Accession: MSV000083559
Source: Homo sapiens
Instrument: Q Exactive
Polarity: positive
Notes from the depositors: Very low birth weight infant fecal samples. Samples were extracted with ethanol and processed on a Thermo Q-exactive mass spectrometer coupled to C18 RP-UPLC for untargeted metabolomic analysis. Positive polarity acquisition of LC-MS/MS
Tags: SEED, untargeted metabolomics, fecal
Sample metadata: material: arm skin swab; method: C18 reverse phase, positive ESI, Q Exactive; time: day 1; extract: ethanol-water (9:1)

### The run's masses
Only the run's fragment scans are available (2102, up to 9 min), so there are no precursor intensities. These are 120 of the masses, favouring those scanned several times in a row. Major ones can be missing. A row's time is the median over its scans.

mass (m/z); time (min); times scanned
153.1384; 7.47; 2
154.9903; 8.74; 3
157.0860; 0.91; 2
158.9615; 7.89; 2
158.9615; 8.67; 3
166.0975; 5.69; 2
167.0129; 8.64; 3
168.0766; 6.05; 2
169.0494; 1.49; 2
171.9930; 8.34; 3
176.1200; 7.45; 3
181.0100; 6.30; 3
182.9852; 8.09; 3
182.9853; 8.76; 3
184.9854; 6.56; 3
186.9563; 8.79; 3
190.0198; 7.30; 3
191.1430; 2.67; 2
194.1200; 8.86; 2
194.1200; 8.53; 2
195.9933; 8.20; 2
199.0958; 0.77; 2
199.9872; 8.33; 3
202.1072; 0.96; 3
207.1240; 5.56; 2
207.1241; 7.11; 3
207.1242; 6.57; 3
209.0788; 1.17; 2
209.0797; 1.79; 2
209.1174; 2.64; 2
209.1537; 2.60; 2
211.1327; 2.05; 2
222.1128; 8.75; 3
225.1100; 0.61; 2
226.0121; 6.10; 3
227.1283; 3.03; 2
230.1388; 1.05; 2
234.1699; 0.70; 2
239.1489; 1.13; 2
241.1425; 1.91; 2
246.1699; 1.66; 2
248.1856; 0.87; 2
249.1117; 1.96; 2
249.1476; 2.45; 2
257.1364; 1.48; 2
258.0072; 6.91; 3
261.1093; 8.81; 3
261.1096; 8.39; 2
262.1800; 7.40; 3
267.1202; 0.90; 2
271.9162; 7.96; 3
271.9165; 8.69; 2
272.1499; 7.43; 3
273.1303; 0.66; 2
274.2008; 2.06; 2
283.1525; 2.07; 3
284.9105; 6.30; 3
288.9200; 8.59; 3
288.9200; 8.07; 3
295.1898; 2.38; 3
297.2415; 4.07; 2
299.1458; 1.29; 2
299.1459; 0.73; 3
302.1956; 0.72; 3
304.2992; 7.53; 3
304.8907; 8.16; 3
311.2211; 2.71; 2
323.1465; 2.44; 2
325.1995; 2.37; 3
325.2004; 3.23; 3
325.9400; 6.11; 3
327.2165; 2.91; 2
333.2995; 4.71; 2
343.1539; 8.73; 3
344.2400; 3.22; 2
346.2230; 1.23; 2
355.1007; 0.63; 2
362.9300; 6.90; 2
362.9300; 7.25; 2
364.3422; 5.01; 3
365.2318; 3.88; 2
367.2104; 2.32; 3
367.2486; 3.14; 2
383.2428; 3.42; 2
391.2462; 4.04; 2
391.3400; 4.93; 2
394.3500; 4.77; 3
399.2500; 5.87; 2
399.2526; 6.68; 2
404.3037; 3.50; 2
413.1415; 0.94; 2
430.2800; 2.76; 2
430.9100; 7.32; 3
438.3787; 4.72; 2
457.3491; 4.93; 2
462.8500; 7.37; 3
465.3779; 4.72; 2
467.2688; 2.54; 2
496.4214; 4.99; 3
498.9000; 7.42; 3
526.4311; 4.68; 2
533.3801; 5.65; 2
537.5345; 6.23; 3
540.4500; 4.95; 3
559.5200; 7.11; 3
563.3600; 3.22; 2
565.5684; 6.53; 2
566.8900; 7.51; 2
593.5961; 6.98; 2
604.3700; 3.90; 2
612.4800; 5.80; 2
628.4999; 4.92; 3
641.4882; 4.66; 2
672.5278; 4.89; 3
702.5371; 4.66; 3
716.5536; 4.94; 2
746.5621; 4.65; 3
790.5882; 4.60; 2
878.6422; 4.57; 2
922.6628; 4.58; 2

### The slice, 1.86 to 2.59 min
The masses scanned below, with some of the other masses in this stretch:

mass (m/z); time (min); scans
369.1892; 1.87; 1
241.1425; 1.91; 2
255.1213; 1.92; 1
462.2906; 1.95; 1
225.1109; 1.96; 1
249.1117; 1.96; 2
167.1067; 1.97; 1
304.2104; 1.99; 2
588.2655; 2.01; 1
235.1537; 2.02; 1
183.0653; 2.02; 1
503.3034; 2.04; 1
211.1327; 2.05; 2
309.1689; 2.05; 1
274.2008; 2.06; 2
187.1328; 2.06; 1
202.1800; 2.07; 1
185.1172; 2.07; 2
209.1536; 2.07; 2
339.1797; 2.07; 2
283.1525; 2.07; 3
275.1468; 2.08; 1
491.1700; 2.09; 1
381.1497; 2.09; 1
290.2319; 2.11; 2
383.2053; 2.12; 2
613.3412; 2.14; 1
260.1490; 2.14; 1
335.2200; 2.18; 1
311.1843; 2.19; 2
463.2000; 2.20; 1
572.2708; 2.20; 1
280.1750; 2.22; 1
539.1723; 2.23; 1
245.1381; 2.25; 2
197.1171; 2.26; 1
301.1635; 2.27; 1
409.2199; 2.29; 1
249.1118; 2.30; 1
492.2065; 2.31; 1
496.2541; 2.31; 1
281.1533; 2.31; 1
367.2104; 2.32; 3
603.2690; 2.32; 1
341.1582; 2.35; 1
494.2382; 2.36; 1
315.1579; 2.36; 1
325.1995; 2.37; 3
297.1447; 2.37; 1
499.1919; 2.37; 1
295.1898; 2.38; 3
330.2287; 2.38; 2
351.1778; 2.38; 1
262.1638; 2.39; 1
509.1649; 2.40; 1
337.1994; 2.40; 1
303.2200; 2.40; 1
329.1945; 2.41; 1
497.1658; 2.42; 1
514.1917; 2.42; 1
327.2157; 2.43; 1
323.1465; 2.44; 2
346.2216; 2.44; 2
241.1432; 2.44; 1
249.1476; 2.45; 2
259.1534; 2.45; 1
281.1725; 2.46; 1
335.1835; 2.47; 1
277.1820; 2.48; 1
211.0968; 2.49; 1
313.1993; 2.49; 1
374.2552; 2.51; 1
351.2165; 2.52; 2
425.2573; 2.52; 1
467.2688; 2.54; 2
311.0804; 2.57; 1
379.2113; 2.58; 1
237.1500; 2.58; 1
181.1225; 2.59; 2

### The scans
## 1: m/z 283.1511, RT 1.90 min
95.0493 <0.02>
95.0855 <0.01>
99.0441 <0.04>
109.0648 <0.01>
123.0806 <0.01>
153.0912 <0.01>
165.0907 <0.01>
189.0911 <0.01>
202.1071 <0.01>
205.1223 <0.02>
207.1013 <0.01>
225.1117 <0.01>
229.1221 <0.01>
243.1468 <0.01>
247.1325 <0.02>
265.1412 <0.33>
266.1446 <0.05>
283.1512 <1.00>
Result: Likely formula C13H24O5 ([M+Na]+, ion C13H24NaO5+). Confidence 0.77.
Annotated peaks: 283.1512 = C13H24NaO5+ precursor | 265.1412 = C13H22NaO4+ loss of H2O | 205.1223 = C13H17O2+ | 99.0441 = C5H7O2+ | 95.0493 = C6H7O+

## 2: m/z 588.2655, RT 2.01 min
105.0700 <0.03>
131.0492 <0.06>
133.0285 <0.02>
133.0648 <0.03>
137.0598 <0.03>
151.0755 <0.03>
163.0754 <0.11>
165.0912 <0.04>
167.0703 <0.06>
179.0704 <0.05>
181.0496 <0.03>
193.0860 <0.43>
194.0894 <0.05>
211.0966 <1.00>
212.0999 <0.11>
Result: [M+NH4]+ of C27H38O13; a weak lead is COc1cc(C(O)C(CO)Oc2c(OC)cc(CCCO)cc2OC)ccc1OC1OC(CO)C(O)C(O)C1O or something close to it. Confidence 0.52. Likely class: Lignan glycosides.
Annotated peaks: 211.0966 = C11H15O4+ | 193.0860 = C11H13O3+ | 179.0704 = C10H11O3+ | 167.0703 = C9H11O3+ | 163.0754 = C10H11O2+ | 131.0492 = C9H7O+

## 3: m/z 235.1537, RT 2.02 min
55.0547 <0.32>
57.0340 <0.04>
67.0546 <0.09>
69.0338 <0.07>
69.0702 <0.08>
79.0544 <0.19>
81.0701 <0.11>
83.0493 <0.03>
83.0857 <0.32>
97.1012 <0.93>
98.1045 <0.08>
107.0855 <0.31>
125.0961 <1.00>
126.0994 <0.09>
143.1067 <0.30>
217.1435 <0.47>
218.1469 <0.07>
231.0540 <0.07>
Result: A weak lead: MG 8:0;O, C11H22O5, [M+H]+. Confidence 0.76.
Annotated peaks: 217.1435 = C11H21O4+ loss of H2O | 143.1067 = C8H15O2+ loss of C3H8O3 | 107.0855 = C8H11+ | 97.1012 = C7H13+ | 83.0857 = C6H11+ | 81.0701 = C6H9+ | 79.0544 = C6H7+ | 69.0702 = C5H9+ | 69.0338 = C4H5O+ | 67.0546 = C5H7+ | 57.0340 = C3H5O+ | 55.0547 = C4H7+

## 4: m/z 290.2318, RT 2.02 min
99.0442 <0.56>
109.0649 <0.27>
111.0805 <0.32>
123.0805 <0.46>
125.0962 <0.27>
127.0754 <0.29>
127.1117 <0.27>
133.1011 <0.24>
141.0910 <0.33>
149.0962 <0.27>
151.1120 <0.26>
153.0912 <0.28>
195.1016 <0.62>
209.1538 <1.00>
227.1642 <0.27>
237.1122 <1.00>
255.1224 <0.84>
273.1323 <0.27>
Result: Tentative composition C15H32NO4+. Confidence 0.61.
Annotated peaks: 227.1642 = C13H23O3+ | 209.1538 = C13H21O2+ | 153.0912 = C9H13O2+ | 151.1120 = C10H15O+ | 149.0962 = C10H13O+ | 141.0910 = C8H13O2+ | 133.1011 = C10H13+ | 127.1117 = C8H15O+ | 127.0754 = C7H11O2+ | 111.0805 = C7H11O+ | 109.0649 = C7H9O+ | 99.0442 = C5H7O2+

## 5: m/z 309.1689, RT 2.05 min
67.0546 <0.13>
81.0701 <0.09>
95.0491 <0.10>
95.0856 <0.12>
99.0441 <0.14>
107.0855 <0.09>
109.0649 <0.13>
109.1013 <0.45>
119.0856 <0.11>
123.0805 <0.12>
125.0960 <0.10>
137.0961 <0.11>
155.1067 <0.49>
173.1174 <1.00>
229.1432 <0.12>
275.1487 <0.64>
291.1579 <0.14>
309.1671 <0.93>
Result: Tentative composition C15H26NaO5+. Confidence 0.63.
Annotated peaks: 309.1671 = C15H26NaO5+ precursor | 291.1579 = C15H24NaO4+ loss of H2O | 229.1432 = C12H21O4+ loss of C3H5NaO | 173.1174 = C9H17O3+ | 155.1067 = C9H15O2+ | 137.0961 = C9H13O+ | 119.0856 = C9H11+ | 109.1013 = C8H13+ | 109.0649 = C7H9O+ | 107.0855 = C8H11+ | 99.0441 = C5H7O2+ | 95.0856 = C7H11+ | 95.0491 = C6H7O+ | 81.0701 = C6H9+ | 67.0546 = C5H7+

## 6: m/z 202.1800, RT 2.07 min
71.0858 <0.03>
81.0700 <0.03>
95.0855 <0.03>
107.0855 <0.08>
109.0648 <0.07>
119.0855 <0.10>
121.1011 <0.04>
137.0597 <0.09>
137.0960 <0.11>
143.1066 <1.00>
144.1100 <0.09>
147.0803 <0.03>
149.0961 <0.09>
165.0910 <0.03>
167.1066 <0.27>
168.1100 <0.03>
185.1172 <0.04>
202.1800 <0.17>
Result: [M]+ of C11H24NO2; best candidate, uncertain: Hexanoylcholine, CCCCCC(=O)OCC[N+](C)(C)C. Confidence 0.60. Likely class: Organonitrogen compounds.
Ranked candidates for C11H24NO2 [M]+: Hexanoylcholine, CCCCCC(=O)OCC[N+](C)(C)C, p=60% | other, p=40%
Annotated peaks: 202.1800 = C11H24NO2+ precursor | 143.1066 = C8H15O2+ loss of C3H9N | 109.0648 = C7H9O+ | 107.0855 = C8H11+

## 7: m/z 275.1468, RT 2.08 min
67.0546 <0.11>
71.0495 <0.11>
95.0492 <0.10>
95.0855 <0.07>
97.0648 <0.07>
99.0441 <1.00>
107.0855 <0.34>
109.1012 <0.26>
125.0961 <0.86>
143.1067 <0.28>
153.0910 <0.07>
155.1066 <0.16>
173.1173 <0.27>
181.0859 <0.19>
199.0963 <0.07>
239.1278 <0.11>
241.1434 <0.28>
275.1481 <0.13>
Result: Likely formula C13H22O6 ([M+H]+, ion C13H23O6+). Confidence 0.76.
Annotated peaks: 275.1481 = C13H23O6+ precursor | 239.1278 = C13H19O4+ loss of 2 H2O | 199.0963 = C10H15O4+ loss of C3H8O2 | 181.0859 = C10H13O3+ | 173.1173 = C9H17O3+ | 155.1066 = C9H15O2+ | 153.0910 = C9H13O2+ | 143.1067 = C8H15O2+ | 109.1012 = C8H13+ | 107.0855 = C8H11+ | 99.0441 = C5H7O2+ | 97.0648 = C6H9O+ | 95.0855 = C7H11+ | 95.0492 = C6H7O+ | 71.0495 = C4H7O+ | 67.0546 = C5H7+

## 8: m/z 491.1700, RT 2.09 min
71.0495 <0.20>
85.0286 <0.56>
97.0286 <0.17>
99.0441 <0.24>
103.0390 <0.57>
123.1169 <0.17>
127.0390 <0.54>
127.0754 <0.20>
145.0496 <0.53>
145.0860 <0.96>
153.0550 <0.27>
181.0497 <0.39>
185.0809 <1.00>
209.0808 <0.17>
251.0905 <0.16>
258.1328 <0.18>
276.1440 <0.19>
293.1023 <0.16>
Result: Small ions: 123.1169 C9H15+, 103.0390 C4H7O3+, 85.0286 C4H5O2+.

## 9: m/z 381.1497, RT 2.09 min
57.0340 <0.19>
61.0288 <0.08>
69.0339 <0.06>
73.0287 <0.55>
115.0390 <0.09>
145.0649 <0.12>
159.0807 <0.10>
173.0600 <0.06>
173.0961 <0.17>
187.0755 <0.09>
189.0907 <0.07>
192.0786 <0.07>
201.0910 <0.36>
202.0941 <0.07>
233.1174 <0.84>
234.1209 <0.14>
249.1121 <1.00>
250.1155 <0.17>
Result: Small ions: 115.0390 C5H7O3+, 73.0287 C3H5O2+, 61.0288 C2H5O2+, 57.0340 C3H5O+.

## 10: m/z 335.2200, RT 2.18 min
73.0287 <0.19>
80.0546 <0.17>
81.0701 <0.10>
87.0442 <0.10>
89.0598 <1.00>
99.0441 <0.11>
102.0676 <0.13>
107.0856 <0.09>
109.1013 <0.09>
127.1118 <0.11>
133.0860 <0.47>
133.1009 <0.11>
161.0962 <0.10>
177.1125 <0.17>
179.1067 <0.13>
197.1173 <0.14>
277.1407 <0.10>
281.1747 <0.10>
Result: Likely formula C20H30O4 ([M+H]+, ion C20H31O4+). Confidence 0.86.
Ranked candidates for C20H30O4 [M+H]+: Prostaglandin J2, CCCCCC(O)C=CC1C(=O)C=CC1CC=CCCCC(=O)O, p=26% | other, p=74%
Annotated peaks: 281.1747 = C16H25O4+ loss of C4H6 | 197.1173 = C11H17O3+ | 179.1067 = C11H15O2+ | 161.0962 = C11H13O+ | 133.1009 = C10H13+ | 127.1118 = C8H15O+ | 109.1013 = C8H13+ | 107.0856 = C8H11+ | 99.0441 = C5H7O2+ | 87.0442 = C4H7O2+ | 81.0701 = C6H9+ | 73.0287 = C3H5O2+

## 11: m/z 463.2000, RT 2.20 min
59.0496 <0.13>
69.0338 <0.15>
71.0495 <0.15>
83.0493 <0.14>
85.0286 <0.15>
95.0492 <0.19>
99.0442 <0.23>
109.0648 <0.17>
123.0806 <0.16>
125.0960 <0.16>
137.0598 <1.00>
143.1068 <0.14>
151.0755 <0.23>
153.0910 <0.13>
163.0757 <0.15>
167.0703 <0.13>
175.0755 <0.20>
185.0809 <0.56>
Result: Tentative formulas, best first: C21H35O9S+ 0.38. Small ions: 85.0286 C4H5O2+, 59.0496 C3H7O+.

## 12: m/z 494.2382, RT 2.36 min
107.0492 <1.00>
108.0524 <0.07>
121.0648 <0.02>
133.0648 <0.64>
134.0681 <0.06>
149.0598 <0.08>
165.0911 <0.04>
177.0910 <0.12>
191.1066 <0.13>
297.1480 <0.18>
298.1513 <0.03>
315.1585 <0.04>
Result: C25H32O9, seen as [M+NH4]+. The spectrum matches 1,7-bis(4-hydroxyphenyl)-5-[(2R,3R,4S,5S,6R)-3,4,5-trihydroxy-6-(hydroxymethyl)oxan-2-yl]oxyheptan-3-one, O=C(CCc1ccc(O)cc1)CC(CCc1ccc(O)cc1)OC1OC(CO)C(O)C(O)C1O (MSI level 2). Stereochemistry is not determined. Belongs to Phenylpropanoids and polyketides > Diarylheptanoids.
Annotated peaks: 315.1585 = C19H23O4+ | 297.1480 = C19H21O3+ | 191.1066 = C12H15O2+ | 177.0910 = C11H13O2+ | 165.0911 = C10H13O2+ | 149.0598 = C9H9O2+ | 133.0648 = C9H9O+ | 121.0648 = C8H9O+ | 107.0492 = C7H7O+

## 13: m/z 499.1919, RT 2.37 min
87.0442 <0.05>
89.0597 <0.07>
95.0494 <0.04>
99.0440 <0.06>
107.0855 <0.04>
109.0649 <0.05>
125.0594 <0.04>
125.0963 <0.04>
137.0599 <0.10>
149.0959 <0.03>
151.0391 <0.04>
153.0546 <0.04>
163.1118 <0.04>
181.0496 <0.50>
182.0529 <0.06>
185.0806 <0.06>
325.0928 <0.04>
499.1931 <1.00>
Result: Elutes with scan 12, and the two masses fit one molecule, C25H32O9, as [M+NH4]+ there and [M+Na]+ here. That would make the ion C25H32NaO9+.
Annotated peaks: 499.1931 = C25H32NaO9+ precursor | 325.0928 = C15H17O8+ | 185.0806 = C9H13O4+ | 181.0496 = C9H9O4+ | 163.1118 = C11H15O+ | 153.0546 = C8H9O3+ | 151.0391 = C8H7O3+ | 149.0959 = C10H13O+ | 137.0599 = C8H9O2+ | 125.0594 = C7H9O2+ | 109.0649 = C7H9O+ | 107.0855 = C8H11+ | 99.0440 = C5H7O2+ | 95.0494 = C6H7O+ | 89.0597 = C4H9O2+ | 87.0442 = C4H7O2+

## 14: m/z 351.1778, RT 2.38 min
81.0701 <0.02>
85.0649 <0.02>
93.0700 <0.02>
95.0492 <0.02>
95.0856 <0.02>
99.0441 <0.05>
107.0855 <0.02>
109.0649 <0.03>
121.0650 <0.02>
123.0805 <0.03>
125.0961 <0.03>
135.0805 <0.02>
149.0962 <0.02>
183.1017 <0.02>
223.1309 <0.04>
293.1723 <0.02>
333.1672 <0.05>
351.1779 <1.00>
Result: Likely formula C17H28O6 ([M+Na]+, ion C17H28NaO6+). Confidence 0.80.
Annotated peaks: 351.1779 = C17H28NaO6+ precursor | 333.1672 = C17H26NaO5+ loss of H2O | 293.1723 = C15H26NaO4+ loss of C2H2O2 | 223.1309 = C11H20NaO3+ | 183.1017 = C10H15O3+ | 149.0962 = C10H13O+ | 135.0805 = C9H11O+ | 121.0650 = C8H9O+ | 109.0649 = C7H9O+ | 107.0855 = C8H11+ | 99.0441 = C5H7O2+ | 95.0856 = C7H11+ | 95.0492 = C6H7O+ | 93.0700 = C7H9+ | 85.0649 = C5H9O+ | 81.0701 = C6H9+

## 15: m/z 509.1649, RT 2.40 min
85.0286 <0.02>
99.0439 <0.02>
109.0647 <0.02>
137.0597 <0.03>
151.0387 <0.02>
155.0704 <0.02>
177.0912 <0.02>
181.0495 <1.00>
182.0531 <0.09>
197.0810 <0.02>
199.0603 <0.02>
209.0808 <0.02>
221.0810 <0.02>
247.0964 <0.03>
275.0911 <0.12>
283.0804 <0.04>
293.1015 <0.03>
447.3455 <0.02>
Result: Likely formula C24H28O12 ([M+H]+, ion C24H29O12+). Confidence 0.80.
Annotated peaks: 275.0911 = C15H15O5+ | 181.0495 = C9H9O4+

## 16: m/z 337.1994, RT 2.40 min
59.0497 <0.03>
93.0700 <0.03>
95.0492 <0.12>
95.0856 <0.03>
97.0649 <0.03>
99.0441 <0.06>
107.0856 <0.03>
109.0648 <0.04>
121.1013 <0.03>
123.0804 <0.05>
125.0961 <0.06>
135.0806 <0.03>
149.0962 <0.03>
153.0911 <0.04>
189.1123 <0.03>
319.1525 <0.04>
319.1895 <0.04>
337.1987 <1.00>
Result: Tentative composition C19H29O5+. A better scan would help confirm this. Confidence 0.85.
Annotated peaks: 337.1987 = C19H29O5+ precursor | 319.1895 = C19H27O4+ loss of H2O | 189.1123 = C9H17O4+ | 153.0911 = C9H13O2+ | 149.0962 = C10H13O+ | 135.0806 = C9H11O+ | 109.0648 = C7H9O+ | 107.0856 = C8H11+ | 99.0441 = C5H7O2+ | 97.0649 = C6H9O+ | 95.0856 = C7H11+ | 95.0492 = C6H7O+ | 93.0700 = C7H9+ | 59.0497 = C3H7O+

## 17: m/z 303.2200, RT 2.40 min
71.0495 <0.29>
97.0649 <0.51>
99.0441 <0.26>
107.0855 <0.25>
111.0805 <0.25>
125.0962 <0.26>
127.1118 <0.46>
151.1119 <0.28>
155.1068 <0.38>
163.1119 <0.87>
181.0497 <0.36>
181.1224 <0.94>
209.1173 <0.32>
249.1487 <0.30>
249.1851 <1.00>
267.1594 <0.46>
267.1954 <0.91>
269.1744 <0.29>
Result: Not annotated.

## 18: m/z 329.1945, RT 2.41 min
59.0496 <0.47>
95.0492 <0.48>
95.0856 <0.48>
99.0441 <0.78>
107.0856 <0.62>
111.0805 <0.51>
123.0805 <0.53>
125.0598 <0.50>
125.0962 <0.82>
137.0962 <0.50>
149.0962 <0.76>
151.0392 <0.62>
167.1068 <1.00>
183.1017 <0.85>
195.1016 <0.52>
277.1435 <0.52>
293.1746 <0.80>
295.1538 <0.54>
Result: Appears at about the same time as scan 14, and together they fit one molecule, C17H28O6, as [M+Na]+ there and [M+H]+ here. The ion is then C17H29O6+.
Annotated peaks: 295.1538 = C16H23O5+ | 293.1746 = C17H25O4+ loss of 2 H2O | 277.1435 = C16H21O4+ | 195.1016 = C11H15O3+ | 183.1017 = C10H15O3+ | 167.1068 = C10H15O2+ | 151.0392 = C8H7O3+ | 149.0962 = C10H13O+ | 137.0962 = C9H13O+ | 125.0598 = C7H9O2+ | 111.0805 = C7H11O+ | 107.0856 = C8H11+ | 99.0441 = C5H7O2+ | 95.0856 = C7H11+ | 95.0492 = C6H7O+ | 59.0496 = C3H7O+

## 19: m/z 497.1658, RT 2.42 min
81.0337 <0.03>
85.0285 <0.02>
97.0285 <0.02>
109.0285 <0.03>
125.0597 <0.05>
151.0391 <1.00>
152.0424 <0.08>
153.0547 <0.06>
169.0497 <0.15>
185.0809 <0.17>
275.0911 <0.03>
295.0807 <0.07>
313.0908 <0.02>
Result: [M+H]+ of C23H28O12; a weak lead is COc1cc(C(=O)OCC2OC(Oc3cc(OC)c(OC)c(OC)c3)C(O)C(O)C2O)ccc1O or something close to it. Confidence 0.53. Likely class: Tannins.
Annotated peaks: 295.0807 = C14H15O7+ | 185.0809 = C9H13O4+ | 169.0497 = C8H9O4+ | 153.0547 = C8H9O3+ | 151.0391 = C8H7O3+ | 125.0597 = C7H9O2+

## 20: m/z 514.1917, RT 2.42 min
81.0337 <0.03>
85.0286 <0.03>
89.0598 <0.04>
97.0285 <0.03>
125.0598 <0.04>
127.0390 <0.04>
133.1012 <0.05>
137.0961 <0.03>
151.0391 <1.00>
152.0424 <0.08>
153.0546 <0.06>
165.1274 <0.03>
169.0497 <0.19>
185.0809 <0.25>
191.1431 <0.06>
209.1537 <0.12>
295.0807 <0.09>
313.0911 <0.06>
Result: Elutes with scan 19, and the two masses fit one molecule, C23H28O12, as [M+H]+ there and [M+NH4]+ here. [M+NH4]+ of C23H28O12; a weak lead is COc1cc(C(=O)OCC2OC(Oc3cc(OC)c(OC)c(OC)c3)C(O)C(O)C2O)ccc1O or something close to it. Confidence 0.53.
Ranked candidates for C23H28O12 [M+NH4]+: COc1cc(C(=O)OCC2OC(Oc3cc(OC)c(OC)c(OC)c3)C(O)C(O)C2O)ccc1O, p=30% | other, p=70%
Annotated peaks: 313.0911 = C14H17O8+ | 295.0807 = C14H15O7+ | 209.1537 = C13H21O2+ | 191.1431 = C13H19O+ | 185.0809 = C9H13O4+ | 169.0497 = C8H9O4+ | 153.0546 = C8H9O3+ | 151.0391 = C8H7O3+ | 133.1012 = C10H13+ | 127.0390 = C6H7O3+ | 125.0598 = C7H9O2+

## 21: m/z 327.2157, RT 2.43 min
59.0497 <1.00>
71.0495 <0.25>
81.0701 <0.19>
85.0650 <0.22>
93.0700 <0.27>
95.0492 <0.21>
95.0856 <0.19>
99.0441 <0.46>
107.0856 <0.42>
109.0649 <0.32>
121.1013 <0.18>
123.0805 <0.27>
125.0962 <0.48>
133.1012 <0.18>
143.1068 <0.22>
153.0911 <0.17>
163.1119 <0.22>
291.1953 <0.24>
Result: Likely formula C18H30O5 ([M+H]+, ion C18H31O5+). Confidence 0.85.
Annotated peaks: 291.1953 = C18H27O3+ loss of 2 H2O | 163.1119 = C11H15O+ | 153.0911 = C9H13O2+ | 143.1068 = C8H15O2+ | 133.1012 = C10H13+ | 109.0649 = C7H9O+ | 107.0856 = C8H11+ | 99.0441 = C5H7O2+ | 95.0856 = C7H11+ | 95.0492 = C6H7O+ | 93.0700 = C7H9+ | 85.0650 = C5H9O+ | 81.0701 = C6H9+ | 71.0495 = C4H7O+ | 59.0497 = C3H7O+

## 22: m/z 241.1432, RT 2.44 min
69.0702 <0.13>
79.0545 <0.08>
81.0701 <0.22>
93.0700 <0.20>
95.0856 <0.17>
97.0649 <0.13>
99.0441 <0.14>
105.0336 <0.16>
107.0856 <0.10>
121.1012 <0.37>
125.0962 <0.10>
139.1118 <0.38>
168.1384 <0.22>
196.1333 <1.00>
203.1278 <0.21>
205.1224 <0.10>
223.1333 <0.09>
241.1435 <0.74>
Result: Tentative composition C13H21O4+. Confidence 0.87.
Ranked candidates for C13H20O4 [M+H]+: bis(prop-2-enyl) heptanedioate, C=CCOC(=O)CCCCCC(=O)OCC=C, p=4% | C#CCOC(=O)CCCCCCCCC(=O)O (in silico), p=3% | 9-acetyloxynona-2,7-dienyl acetate, CC(=O)OCC=CCCCC=CCOC(C)=O, p=3% | other, p=90%
Annotated peaks: 241.1435 = C13H21O4+ precursor | 223.1333 = C13H19O3+ loss of H2O | 205.1224 = C13H17O2+ loss of 2 H2O | 203.1278 = C10H19O4+ loss of C3H2 | 139.1118 = C9H15O+ | 107.0856 = C8H11+ | 105.0336 = C7H5O+ | 99.0441 = C5H7O2+ | 97.0649 = C6H9O+ | 95.0856 = C7H11+ | 93.0700 = C7H9+ | 81.0701 = C6H9+ | 79.0545 = C6H7+ | 69.0702 = C5H9+

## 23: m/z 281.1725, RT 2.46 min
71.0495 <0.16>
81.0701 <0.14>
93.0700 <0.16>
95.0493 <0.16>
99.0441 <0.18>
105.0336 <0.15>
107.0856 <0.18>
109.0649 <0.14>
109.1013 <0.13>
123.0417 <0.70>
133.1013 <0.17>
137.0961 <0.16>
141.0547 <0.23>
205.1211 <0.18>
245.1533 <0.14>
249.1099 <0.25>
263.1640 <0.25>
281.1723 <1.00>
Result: Small ions: 109.1013 C8H13+, 81.0701 C6H9+.

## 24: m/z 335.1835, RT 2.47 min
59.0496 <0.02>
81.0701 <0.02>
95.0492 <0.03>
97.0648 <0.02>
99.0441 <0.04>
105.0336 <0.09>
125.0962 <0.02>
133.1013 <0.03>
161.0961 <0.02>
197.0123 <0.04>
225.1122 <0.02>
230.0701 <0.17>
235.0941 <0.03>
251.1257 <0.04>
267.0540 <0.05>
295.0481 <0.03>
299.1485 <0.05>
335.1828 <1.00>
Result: Likely formula C17H28O5 ([M+Na]+, ion C17H28NaO5+). A better scan would help confirm this. Confidence 0.88.
Annotated peaks: 335.1828 = C17H28NaO5+ precursor | 251.1257 = C12H20NaO4+ loss of C5H8O | 235.0941 = C11H16NaO4+ | 225.1122 = C12H17O4+ | 161.0961 = C11H13O+ | 133.1013 = C10H13+ | 105.0336 = C7H5O+ | 99.0441 = C5H7O2+ | 97.0648 = C6H9O+ | 95.0492 = C6H7O+ | 81.0701 = C6H9+ | 59.0496 = C3H7O+

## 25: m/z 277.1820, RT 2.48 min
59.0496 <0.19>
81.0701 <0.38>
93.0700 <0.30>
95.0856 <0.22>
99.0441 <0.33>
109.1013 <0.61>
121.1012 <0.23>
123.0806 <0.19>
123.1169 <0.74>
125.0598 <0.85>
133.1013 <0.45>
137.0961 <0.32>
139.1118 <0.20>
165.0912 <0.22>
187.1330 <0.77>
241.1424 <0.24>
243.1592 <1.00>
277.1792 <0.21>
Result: Composition C17H25O3+; not identified further. Confidence 1.00.
Annotated peaks: 277.1792 = C17H25O3+ precursor | 187.1330 = C10H19O3+ loss of C7H6 | 165.0912 = C10H13O2+ | 139.1118 = C9H15O+ | 137.0961 = C9H13O+ | 133.1013 = C10H13+ | 125.0598 = C7H9O2+ | 123.1169 = C9H15+ | 109.1013 = C8H13+ | 99.0441 = C5H7O2+ | 95.0856 = C7H11+ | 93.0700 = C7H9+ | 81.0701 = C6H9+ | 59.0496 = C3H7O+

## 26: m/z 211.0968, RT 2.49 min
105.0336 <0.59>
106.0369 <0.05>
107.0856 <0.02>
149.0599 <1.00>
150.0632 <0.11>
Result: [M+H]+ of C11H14O4; a weak lead is 2-(2-Hydroxyethoxy)ethyl benzoate, O=C(OCCOCCO)c1ccccc1 or something close to it. Confidence 0.52. Likely class: Benzene and substituted derivatives.
Ranked candidates for C11H14O4 [M+H]+: 2-(2-Hydroxyethoxy)ethyl benzoate, O=C(OCCOCCO)c1ccccc1, p=44% | other, p=56%
Annotated peaks: 149.0599 = C9H9O2+ loss of C2H6O2 | 105.0336 = C7H5O+

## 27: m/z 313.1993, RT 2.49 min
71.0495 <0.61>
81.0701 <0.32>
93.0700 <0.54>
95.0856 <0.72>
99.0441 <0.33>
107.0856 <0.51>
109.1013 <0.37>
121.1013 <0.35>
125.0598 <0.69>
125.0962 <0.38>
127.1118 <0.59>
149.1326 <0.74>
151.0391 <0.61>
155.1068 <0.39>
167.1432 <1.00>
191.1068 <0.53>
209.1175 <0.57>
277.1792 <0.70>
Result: Elutes with scan 24, and together they fit one molecule, C17H28O5, as [M+Na]+ there and [M+H]+ here. The ion is then C17H29O5+.
Annotated peaks: 277.1792 = C17H25O3+ loss of 2 H2O | 209.1175 = C12H17O3+ | 167.1432 = C11H19O+ | 155.1068 = C9H15O2+ | 151.0391 = C8H7O3+ | 149.1326 = C11H17+ | 127.1118 = C8H15O+ | 125.0598 = C7H9O2+ | 109.1013 = C8H13+ | 107.0856 = C8H11+ | 99.0441 = C5H7O2+ | 95.0856 = C7H11+ | 93.0700 = C7H9+ | 81.0701 = C6H9+ | 71.0495 = C4H7O+

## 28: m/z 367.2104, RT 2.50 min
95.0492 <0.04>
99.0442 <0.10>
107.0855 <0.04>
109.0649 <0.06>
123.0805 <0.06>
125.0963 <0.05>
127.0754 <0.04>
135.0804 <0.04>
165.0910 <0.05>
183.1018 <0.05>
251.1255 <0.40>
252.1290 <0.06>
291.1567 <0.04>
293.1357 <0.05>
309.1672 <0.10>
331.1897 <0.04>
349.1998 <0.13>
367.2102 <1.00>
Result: Likely magnesium adduct ion: MgC16H36O5Cl+. Confidence 0.67.

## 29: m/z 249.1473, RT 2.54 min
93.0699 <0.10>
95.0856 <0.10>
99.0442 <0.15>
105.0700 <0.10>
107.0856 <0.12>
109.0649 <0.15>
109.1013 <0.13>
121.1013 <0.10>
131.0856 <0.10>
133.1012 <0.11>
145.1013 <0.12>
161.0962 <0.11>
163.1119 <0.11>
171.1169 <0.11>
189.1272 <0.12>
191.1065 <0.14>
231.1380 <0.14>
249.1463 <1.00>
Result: Tentative composition C13H22NaO3+. This ion alone may not settle the call. Confidence 0.76.
Annotated peaks: 249.1463 = C13H22NaO3+ precursor | 189.1272 = C13H17O+ | 171.1169 = C13H15+ | 163.1119 = C11H15O+ | 161.0962 = C11H13O+ | 145.1013 = C11H13+ | 133.1012 = C10H13+ | 131.0856 = C10H11+ | 109.1013 = C8H13+ | 109.0649 = C7H9O+ | 107.0856 = C8H11+ | 105.0700 = C8H9+ | 99.0442 = C5H7O2+ | 95.0856 = C7H11+ | 93.0699 = C7H9+

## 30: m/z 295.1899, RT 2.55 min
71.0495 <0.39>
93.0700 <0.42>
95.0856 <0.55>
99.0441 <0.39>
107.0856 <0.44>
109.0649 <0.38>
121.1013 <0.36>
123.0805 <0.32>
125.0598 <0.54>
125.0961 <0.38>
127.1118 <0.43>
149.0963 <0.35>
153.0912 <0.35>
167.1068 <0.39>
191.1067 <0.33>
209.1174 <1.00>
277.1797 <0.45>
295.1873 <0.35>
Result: Likely formula C17H26O4 ([M+H]+, ion C17H27O4+). Confidence 0.80.
Annotated peaks: 295.1873 = C17H27O4+ precursor | 277.1797 = C17H25O3+ loss of H2O | 209.1174 = C12H17O3+ loss of C5H10O | 191.1067 = C12H15O2+ | 167.1068 = C10H15O2+ | 153.0912 = C9H13O2+ | 149.0963 = C10H13O+ | 127.1118 = C8H15O+ | 125.0598 = C7H9O2+ | 109.0649 = C7H9O+ | 107.0856 = C8H11+ | 99.0441 = C5H7O2+ | 95.0856 = C7H11+ | 93.0700 = C7H9+ | 71.0495 = C4H7O+

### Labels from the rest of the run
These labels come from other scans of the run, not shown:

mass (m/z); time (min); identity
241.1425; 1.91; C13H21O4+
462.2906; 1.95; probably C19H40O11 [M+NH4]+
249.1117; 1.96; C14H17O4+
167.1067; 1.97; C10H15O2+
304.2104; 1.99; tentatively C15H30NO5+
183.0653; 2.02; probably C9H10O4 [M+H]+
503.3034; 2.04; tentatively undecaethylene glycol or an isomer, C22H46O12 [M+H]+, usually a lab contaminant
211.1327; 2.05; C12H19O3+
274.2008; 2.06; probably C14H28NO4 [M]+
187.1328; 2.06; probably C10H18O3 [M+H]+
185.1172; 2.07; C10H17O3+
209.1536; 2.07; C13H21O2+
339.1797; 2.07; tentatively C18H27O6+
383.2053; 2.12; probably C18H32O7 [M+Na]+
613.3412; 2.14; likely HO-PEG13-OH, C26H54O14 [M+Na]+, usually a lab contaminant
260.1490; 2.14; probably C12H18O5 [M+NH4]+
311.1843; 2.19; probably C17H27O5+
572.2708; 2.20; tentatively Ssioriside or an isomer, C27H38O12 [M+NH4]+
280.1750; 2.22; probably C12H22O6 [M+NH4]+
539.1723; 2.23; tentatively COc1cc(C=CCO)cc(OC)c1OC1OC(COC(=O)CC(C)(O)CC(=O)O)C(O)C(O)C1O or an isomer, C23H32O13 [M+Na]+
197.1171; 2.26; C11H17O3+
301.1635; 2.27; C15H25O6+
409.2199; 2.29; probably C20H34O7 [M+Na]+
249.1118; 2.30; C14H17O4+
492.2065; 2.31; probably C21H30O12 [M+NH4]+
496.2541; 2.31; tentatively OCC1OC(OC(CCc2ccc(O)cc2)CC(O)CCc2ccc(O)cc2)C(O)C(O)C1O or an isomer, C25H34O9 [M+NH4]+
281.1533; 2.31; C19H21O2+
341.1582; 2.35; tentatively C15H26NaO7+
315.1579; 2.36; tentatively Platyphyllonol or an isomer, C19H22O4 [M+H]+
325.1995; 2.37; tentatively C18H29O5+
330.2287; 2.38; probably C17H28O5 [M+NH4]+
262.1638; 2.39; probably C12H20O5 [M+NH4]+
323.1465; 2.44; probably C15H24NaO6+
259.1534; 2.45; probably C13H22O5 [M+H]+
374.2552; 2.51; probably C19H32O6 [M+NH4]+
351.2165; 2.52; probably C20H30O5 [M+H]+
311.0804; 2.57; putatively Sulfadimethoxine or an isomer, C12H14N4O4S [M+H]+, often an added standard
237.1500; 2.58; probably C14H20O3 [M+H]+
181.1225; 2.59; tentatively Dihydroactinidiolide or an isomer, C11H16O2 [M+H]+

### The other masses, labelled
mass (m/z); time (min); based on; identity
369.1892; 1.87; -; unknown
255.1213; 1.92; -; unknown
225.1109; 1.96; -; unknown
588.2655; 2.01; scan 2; tentatively COc1cc(C(O)C(CO)Oc2c(OC)cc(CCCO)cc2OC)ccc1OC1OC(CO)C(O)C(O)C1O or an isomer, C27H38O13 [M+NH4]+
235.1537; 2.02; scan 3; tentatively MG 8:0;O, C11H22O5 [M+H]+
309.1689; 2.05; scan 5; tentatively C15H26NaO5+
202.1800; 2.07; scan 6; tentatively Hexanoylcholine, C11H24NO2 [M]+
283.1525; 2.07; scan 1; probably C13H24O5 [M+Na]+
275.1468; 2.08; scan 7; probably C13H22O6 [M+H]+
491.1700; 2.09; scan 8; unknown
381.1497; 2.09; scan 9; unknown
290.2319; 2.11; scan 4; tentatively C15H32NO4+
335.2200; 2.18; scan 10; probably C20H30O4 [M+H]+
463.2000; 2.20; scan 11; unknown
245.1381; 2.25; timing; probably [M+H-H2O]+ of the molecule that gives 280.1750 (C12H22O6)
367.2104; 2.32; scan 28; probably a magnesium adduct ion
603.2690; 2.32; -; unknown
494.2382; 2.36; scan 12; putatively 1,7-bis(4-hydroxyphenyl)-5-[(2R,3R,4S,5S,6R)-3,4,5-trihydroxy-6-(hydroxymethyl)oxan-2-yl]oxyheptan-3-one or an isomer, C25H32O9 [M+NH4]+
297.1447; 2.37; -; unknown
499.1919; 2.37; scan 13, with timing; probably [M+Na]+ of the molecule that gives 494.2382 (C25H32O9)
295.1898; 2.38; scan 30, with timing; probably [M+H-H2O]+ of the molecule that gives 330.2287 (C17H28O5)
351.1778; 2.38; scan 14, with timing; probably [M+Na]+ of the molecule that gives 329.1945 (C17H28O6)
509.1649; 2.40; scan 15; probably C24H28O12 [M+H]+
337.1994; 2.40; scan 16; tentatively C19H29O5+
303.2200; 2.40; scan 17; unknown
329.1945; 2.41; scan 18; probably C17H28O6 [M+H]+
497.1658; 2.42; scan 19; tentatively COc1cc(C(=O)OCC2OC(Oc3cc(OC)c(OC)c(OC)c3)C(O)C(O)C2O)ccc1O or an isomer, C23H28O12 [M+H]+
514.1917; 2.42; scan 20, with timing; probably [M+NH4]+ of the molecule that gives 497.1658 (C23H28O12)
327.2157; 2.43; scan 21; probably C18H30O5 [M+H]+
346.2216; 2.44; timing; probably [M+NH4]+ of the molecule that gives 329.1945 (C17H28O6)
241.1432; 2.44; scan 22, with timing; probably [M+H-H2O]+ of the molecule that gives 259.1534 (C13H22O5)
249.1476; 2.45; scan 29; tentatively C13H22NaO3+
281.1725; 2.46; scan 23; unknown
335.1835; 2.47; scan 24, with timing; probably [M+Na]+ of the molecule that gives 313.1993 (C17H28O5)
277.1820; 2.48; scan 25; C17H25O3+
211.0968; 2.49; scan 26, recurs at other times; tentatively 2-(2-Hydroxyethoxy)ethyl benzoate or an isomer, C11H14O4 [M+H]+, usually a lab contaminant (perhaps background, or a peak's tail)
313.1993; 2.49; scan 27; probably C17H28O5 [M+H]+
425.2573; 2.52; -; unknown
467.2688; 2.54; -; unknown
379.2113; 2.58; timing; probably [M+Na]+ of the molecule that gives 374.2552 (C19H32O6)

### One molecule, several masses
- At 2.22 min, 2 masses probably come from one molecule, C12H22O6: 280.1750 [M+NH4]+ and 245.1381 [M+H-H2O]+.
- At 2.36 min, 2 masses probably come from one molecule, putatively 1,7-bis(4-hydroxyphenyl)-5-[(2R,3R,4S,5S,6R)-3,4,5-trihydroxy-6-(hydroxymethyl)oxan-2-yl]oxyheptan-3-one or an isomer (C25H32O9): 494.2382 [M+NH4]+ and 499.1919 [M+Na]+.
- At 2.38 min, 2 masses probably come from one molecule, C17H28O5: 330.2287 [M+NH4]+ and 295.1898 [M+H-H2O]+.
- At 2.41 min, 3 masses probably come from one molecule, C17H28O6: 329.1945 [M+H]+, 351.1778 [M+Na]+ and 346.2216 [M+NH4]+.
- At 2.42 min, 2 masses probably come from one molecule, tentatively COc1cc(C(=O)OCC2OC(Oc3cc(OC)c(OC)c(OC)c3)C(O)C(O)C2O)ccc1O or an isomer (C23H28O12): 497.1658 [M+H]+ and 514.1917 [M+NH4]+.
- At 2.45 min, 2 masses probably come from one molecule, C13H22O5: 259.1534 [M+H]+ and 241.1432 [M+H-H2O]+.
- At 2.49 min, 2 masses probably come from one molecule, C17H28O5: 313.1993 [M+H]+ and 335.1835 [M+Na]+.
- At 2.51 min, 2 masses probably come from one molecule, C19H32O6: 374.2552 [M+NH4]+ and 379.2113 [M+Na]+.